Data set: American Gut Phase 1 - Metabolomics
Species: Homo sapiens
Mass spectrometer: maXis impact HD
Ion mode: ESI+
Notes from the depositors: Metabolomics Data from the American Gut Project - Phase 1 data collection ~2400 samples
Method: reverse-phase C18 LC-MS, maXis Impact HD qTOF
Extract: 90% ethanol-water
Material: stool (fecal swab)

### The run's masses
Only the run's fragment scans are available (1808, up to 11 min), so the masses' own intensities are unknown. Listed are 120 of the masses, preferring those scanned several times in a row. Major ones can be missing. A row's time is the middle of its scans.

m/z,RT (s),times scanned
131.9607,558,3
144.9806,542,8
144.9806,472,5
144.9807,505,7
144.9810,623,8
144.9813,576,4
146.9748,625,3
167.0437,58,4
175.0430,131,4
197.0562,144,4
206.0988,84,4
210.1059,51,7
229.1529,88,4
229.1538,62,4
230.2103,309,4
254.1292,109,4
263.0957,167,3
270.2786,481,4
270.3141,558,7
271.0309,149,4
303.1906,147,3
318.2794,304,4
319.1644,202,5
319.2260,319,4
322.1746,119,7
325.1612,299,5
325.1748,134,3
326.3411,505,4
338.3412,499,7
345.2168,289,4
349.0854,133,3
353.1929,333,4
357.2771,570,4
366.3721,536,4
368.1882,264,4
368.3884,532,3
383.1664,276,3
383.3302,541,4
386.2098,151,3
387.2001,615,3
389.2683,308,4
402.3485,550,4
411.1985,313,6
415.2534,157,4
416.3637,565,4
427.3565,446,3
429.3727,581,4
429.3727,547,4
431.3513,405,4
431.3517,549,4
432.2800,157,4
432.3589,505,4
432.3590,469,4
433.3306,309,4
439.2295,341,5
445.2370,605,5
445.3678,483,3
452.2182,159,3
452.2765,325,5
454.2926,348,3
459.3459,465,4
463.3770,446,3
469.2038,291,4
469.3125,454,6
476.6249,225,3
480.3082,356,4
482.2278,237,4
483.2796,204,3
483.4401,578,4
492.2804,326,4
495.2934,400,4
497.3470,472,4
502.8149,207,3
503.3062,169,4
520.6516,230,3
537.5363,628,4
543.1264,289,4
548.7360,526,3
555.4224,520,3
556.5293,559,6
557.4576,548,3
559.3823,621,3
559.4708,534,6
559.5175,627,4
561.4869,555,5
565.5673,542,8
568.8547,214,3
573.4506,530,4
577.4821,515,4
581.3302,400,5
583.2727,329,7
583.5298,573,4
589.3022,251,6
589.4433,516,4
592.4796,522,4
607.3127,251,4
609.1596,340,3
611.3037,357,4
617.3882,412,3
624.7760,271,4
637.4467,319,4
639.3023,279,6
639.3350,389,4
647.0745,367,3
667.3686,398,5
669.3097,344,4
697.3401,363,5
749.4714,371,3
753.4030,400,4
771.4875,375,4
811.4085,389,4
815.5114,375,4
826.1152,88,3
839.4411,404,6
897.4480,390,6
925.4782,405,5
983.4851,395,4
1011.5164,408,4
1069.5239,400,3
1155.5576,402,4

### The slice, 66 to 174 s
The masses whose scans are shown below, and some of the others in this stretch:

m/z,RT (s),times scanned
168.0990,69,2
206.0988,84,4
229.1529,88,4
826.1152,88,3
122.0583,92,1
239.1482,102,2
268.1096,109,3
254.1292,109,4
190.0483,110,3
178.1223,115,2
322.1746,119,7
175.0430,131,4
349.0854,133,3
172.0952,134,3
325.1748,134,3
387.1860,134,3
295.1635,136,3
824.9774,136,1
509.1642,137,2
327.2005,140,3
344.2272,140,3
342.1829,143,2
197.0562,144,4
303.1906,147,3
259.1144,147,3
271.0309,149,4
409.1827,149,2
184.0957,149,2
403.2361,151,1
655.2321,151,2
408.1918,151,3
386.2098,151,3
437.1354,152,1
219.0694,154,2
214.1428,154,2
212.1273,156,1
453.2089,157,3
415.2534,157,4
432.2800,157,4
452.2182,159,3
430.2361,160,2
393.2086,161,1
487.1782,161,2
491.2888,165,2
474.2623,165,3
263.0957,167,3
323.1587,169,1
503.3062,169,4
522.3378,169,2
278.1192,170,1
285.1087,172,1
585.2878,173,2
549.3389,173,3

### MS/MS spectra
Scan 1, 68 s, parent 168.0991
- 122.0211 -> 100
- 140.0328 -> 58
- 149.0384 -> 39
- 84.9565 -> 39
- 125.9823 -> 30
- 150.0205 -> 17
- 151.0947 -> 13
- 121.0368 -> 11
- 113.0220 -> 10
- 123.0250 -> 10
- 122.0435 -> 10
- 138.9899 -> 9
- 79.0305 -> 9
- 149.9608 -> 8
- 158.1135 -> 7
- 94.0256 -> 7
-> Ion formula probably C7H15NNaO2+. Another ion of the same compound would help confirm this.

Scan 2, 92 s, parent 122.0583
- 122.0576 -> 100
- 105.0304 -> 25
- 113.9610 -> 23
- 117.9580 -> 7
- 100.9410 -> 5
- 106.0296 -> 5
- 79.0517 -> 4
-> Precursor loses NH3 to 105.0304, HNCO to 79.0517.

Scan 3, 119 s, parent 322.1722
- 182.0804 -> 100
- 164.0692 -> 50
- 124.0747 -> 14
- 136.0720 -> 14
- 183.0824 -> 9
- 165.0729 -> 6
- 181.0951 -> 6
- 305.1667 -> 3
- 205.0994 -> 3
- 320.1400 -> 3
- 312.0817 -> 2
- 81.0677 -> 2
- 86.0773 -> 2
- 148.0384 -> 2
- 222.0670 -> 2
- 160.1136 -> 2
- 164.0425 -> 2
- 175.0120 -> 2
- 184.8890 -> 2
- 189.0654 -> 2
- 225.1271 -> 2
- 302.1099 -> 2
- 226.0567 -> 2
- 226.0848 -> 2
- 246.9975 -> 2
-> Unassigned.

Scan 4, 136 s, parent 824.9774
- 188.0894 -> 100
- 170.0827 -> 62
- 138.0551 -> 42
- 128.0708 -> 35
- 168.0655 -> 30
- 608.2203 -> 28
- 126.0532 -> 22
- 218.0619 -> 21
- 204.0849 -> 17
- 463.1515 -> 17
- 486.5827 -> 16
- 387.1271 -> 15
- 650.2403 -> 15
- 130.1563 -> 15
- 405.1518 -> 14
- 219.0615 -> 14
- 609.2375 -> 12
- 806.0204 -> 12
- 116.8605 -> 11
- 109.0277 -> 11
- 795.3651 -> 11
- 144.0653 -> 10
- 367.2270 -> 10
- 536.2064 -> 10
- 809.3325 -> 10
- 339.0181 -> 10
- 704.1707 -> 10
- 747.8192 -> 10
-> Small ions: 168.0655 C8H10NO3+, 144.0653 C6H10NO3+, 138.0551 C7H8NO2+, 128.0708 C6H10NO2+.

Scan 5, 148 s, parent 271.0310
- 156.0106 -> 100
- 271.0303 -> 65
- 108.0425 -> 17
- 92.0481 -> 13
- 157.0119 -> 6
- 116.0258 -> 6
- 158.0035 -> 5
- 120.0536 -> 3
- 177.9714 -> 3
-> Level 2: sulfamethizole | C9H10N4O2S2 | [M+H]+ | Cc1nnc(NS(=O)(=O)c2ccc(N)cc2)s1.
Assigned peaks:
271.0303 C9H11N4O2S2+ (precursor)
156.0106 C6H6NO2S+ from *S(=O)(=O)c1ccc(N)cc1
108.0425 C4H4N4+•

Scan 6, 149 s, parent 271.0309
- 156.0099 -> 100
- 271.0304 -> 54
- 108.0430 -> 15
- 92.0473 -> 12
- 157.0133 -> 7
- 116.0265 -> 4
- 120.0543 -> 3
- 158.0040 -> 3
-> [M+H]+, C9H10N4O2S2, Cc1nnc(NS(=O)(=O)c2ccc(N)cc2)s1, sulfamethizole [level 2] Stereochemistry is not determined.
Assigned peaks:
271.0304 C9H11N4O2S2+ (precursor)
156.0099 C4H4N4OS+•
116.0265 C3H6N3S+ loss of C6H5NO2S
108.0430 C4H4N4+•

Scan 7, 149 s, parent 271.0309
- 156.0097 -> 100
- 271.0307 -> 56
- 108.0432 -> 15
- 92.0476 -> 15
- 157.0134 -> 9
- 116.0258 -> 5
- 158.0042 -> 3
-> Level 2: sulfamethizole | C9H10N4O2S2 | [M+H]+ | Cc1nnc(NS(=O)(=O)c2ccc(N)cc2)s1. Compound class: Benzenoids > Benzene and substituted derivatives.
Assigned peaks:
271.0307 C9H11N4O2S2+ (precursor)
156.0097 C4H4N4OS+•
108.0432 C4H4N4+•

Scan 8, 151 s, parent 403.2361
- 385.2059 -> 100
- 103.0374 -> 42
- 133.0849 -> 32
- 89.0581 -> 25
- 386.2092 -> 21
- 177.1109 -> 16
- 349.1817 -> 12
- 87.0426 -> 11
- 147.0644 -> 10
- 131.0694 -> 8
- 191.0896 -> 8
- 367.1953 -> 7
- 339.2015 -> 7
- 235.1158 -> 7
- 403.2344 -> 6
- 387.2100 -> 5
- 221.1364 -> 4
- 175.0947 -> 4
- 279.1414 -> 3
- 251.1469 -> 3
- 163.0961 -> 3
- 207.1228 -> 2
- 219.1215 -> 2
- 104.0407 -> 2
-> Likely magnesium adduct ion: MgC14H36N4O6Na+.

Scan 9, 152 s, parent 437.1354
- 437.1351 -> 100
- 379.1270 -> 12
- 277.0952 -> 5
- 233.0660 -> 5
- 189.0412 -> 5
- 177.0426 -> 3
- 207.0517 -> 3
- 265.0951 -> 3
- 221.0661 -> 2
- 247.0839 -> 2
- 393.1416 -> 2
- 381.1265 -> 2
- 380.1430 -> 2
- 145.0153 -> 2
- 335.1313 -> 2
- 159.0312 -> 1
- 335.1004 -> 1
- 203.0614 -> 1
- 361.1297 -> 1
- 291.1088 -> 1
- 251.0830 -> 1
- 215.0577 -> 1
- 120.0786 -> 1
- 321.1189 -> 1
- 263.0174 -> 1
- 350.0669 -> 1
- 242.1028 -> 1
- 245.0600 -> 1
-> Likely metal adduct ion.

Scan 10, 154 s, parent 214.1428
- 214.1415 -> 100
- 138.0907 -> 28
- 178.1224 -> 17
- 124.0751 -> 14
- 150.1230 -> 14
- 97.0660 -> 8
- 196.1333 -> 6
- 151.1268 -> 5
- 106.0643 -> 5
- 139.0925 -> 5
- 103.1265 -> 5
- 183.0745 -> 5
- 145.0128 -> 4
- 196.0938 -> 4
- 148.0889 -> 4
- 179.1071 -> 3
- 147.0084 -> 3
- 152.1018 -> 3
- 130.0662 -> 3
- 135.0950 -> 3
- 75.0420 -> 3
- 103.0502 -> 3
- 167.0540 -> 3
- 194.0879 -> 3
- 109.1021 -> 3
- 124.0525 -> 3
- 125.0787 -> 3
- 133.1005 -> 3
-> Precursor loses 2 H2O to 178.1224. Ranked ion formulas (unconfirmed): C11H20NO3+, score 0.59. If C11H20NO3+: fragment formulas: 196.1333 C11H18NO2+, 179.1071 C11H15O2+, 178.1224 C11H16NO+, 138.0907 C8H12NO+, 133.1005 C10H13+, 124.0751 C7H10NO+, 106.0643 C7H8N+.

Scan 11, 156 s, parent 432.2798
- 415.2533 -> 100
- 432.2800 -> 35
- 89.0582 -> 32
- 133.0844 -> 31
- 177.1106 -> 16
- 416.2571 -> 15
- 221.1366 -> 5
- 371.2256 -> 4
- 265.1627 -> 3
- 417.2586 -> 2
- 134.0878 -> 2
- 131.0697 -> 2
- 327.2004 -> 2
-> Tentatively Nonaethylene glycol, OCCOCCOCCOCCOCCOCCOCCOCCOCCO (C18H38O10, [M+NH4]+). Another ion of the same compound would help confirm this.
Assigned peaks:
432.2800 C18H42NO10+ (precursor)
415.2533 C18H39O10+ loss of NH3
221.1366 C10H21O5+

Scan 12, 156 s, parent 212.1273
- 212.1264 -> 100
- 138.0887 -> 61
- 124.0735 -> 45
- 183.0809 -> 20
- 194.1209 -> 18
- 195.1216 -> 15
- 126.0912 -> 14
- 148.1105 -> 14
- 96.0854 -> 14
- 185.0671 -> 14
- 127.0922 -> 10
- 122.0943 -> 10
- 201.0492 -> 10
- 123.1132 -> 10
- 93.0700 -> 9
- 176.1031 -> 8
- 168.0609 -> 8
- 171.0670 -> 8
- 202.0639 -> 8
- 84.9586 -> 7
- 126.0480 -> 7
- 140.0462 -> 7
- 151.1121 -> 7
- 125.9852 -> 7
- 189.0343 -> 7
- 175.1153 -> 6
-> The ion is C11H18NO3+. Much of the strong signal is not assigned to this ion.

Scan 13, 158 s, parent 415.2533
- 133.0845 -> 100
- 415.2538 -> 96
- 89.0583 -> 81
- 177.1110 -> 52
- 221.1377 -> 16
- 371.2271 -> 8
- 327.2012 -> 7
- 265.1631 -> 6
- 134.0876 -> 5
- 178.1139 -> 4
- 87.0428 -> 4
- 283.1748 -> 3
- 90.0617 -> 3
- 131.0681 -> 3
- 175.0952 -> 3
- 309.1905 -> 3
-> Elutes with scan 11, and the two masses fit one molecule, C18H38O10, as [M+NH4]+ there and [M+H]+ here. That would make the ion C18H39O10+.

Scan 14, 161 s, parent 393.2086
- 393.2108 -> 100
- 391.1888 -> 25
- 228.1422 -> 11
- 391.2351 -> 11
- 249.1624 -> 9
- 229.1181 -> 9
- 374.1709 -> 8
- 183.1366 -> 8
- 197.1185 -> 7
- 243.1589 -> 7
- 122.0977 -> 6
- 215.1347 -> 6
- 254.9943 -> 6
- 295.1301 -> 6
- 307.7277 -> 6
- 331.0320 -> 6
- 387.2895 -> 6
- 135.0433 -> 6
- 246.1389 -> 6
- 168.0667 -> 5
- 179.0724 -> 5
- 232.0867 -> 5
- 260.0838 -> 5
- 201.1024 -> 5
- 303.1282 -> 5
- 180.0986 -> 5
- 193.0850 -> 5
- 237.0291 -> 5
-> Ion formula probably C16H34NaO9+. Another ion of the same compound would help confirm this.

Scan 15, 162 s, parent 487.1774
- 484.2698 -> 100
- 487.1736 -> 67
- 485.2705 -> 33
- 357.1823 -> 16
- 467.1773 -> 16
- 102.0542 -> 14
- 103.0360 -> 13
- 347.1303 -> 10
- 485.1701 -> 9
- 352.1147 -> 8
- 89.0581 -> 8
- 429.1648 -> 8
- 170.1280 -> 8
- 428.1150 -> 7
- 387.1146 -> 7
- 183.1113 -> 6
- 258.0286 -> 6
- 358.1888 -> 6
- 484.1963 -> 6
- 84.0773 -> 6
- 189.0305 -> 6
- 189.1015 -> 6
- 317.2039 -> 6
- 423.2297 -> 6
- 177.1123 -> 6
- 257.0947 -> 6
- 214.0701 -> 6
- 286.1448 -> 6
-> Small ions: 170.1280 C8H16N3O+, 102.0542 C4H8NO2+.

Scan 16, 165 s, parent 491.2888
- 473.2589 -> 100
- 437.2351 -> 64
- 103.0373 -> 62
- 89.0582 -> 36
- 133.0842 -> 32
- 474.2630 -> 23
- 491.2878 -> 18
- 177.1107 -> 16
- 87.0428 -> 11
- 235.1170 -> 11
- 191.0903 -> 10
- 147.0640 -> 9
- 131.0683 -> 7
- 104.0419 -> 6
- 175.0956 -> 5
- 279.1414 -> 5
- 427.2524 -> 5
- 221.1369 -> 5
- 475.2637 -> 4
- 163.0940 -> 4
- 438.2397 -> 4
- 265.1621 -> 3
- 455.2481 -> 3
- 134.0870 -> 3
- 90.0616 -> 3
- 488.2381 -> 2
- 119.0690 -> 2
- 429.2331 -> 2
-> Ion formula probably C28H44O5P+. This spectrum alone may not be enough to confirm it. Much of the strong signal is not assigned to this ion.

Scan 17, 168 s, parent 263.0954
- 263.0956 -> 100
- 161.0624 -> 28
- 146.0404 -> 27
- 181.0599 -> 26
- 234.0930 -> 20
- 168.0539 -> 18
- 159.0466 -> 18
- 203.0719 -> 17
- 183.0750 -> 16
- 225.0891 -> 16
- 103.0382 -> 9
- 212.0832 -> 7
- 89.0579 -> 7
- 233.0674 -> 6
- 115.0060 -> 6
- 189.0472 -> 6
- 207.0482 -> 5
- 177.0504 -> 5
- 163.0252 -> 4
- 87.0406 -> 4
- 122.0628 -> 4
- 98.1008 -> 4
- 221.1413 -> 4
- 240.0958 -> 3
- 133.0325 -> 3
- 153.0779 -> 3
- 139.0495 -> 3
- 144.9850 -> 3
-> Small ions: 103.0382 C4H7O3+.

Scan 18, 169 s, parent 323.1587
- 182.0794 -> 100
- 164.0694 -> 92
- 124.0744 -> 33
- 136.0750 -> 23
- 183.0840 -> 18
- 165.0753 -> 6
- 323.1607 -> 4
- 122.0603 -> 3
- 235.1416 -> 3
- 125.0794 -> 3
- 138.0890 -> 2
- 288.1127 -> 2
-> Ion formula probably C16H23N2O5+. This scan alone may not settle the call.

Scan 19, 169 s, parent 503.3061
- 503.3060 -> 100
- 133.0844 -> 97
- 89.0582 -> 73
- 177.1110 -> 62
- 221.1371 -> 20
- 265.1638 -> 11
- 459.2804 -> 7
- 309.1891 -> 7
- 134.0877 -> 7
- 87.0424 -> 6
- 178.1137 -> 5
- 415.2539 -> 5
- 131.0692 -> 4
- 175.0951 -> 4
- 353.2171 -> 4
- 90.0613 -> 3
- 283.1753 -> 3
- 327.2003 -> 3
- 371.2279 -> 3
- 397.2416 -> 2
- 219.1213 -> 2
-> The ion is C22H47O12+.

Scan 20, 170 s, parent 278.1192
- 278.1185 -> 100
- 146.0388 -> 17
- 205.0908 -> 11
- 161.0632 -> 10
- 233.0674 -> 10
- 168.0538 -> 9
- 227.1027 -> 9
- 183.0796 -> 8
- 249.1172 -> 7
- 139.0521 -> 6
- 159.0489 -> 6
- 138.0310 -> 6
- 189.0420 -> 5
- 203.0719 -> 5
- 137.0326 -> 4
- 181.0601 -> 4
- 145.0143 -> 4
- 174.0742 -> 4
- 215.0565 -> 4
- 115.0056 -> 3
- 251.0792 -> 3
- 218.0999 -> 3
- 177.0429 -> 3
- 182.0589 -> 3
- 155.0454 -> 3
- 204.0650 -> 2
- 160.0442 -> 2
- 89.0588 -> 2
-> Ion formula probably C18H16NO2+. This scan alone may not settle the call.

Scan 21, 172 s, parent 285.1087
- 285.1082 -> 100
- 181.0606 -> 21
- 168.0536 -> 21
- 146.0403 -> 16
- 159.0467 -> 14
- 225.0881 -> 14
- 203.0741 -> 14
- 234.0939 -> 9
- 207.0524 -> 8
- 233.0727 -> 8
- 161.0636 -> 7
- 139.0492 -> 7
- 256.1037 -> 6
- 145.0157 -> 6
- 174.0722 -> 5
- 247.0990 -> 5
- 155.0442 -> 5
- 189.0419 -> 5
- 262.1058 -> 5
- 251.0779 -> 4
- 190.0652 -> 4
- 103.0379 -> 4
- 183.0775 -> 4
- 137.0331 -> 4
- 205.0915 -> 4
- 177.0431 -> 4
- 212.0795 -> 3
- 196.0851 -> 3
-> Ion formula probably C15H18NaO4+. This scan alone may not settle the call.

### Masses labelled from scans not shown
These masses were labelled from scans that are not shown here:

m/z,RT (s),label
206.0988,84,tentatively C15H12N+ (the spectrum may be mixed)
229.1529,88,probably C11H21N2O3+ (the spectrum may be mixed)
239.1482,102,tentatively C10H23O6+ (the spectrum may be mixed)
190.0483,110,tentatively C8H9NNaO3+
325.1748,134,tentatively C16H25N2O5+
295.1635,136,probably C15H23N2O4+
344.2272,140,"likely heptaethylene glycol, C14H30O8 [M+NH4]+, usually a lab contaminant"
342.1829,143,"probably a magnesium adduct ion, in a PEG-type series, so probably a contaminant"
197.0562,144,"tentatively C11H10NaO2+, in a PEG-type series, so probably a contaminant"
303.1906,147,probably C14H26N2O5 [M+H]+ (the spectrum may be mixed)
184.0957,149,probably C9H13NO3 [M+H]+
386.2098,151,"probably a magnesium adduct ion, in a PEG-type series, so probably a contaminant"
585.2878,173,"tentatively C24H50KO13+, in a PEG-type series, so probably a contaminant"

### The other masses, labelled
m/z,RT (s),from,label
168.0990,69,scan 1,tentatively C7H15NNaO2+
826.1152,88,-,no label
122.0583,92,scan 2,no label
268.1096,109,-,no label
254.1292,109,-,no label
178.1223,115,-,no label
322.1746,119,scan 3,no label
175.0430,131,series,"likely a PEG-type polymer or detergent, in a series 44.026 Da apart in neutral mass"
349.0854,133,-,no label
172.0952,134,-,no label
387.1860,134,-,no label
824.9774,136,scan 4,no label
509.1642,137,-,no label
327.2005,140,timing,"probably [M+H]+ of the molecule that gives 344.2272 (likely heptaethylene glycol), usually a lab contaminant"
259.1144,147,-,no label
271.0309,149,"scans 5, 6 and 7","putatively sulfamethizole, C9H10N4O2S2 [M+H]+, often an added standard"
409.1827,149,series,"likely a PEG-type polymer or detergent, in a series 44.026 Da apart in neutral mass"
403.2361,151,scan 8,probably a magnesium adduct ion
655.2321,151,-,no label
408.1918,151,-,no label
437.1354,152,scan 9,probably a metal adduct ion
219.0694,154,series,"likely a PEG-type polymer or detergent, in a series 44.026 Da apart in neutral mass"
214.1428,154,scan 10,no label
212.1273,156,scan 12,probably C11H18NO3+ (the spectrum may be mixed)
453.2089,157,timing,"probably [M+K]+ of the molecule that gives 432.2800 (tentatively Nonaethylene glycol), usually a lab contaminant"
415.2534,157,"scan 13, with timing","probably [M+H]+ of the molecule that gives 432.2800 (tentatively Nonaethylene glycol), usually a lab contaminant"
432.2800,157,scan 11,"tentatively Nonaethylene glycol, C18H38O10 [M+NH4]+, usually a lab contaminant"
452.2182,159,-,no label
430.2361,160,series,"likely a PEG-type polymer or detergent, in a series 44.026 Da apart in neutral mass"
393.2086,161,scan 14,tentatively C16H34NaO9+
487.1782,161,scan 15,no label
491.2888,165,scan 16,tentatively C28H44O5P+ (the spectrum may be mixed)
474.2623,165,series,"likely a PEG-type polymer or detergent, in a series 44.026 Da apart in neutral mass"
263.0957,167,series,"likely a PEG-type polymer or detergent, in a series 44.026 Da apart in neutral mass"
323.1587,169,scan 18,tentatively C16H23N2O5+
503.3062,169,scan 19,probably C22H47O12+
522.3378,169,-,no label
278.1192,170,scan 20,tentatively C18H16NO2+
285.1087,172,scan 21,"tentatively C15H18NaO4+, in a PEG-type series, so probably a contaminant"
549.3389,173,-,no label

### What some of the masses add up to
- At 140 s, 2 masses probably come from one molecule, likely heptaethylene glycol (C14H30O8), usually a lab contaminant: 344.2272 [M+NH4]+ and 327.2005 [M+H]+.
- At 157 s, 3 masses probably come from one molecule, tentatively Nonaethylene glycol (C18H38O10), usually a lab contaminant: 432.2800 [M+NH4]+, 415.2534 [M+H]+ and 453.2089 [M+K]+.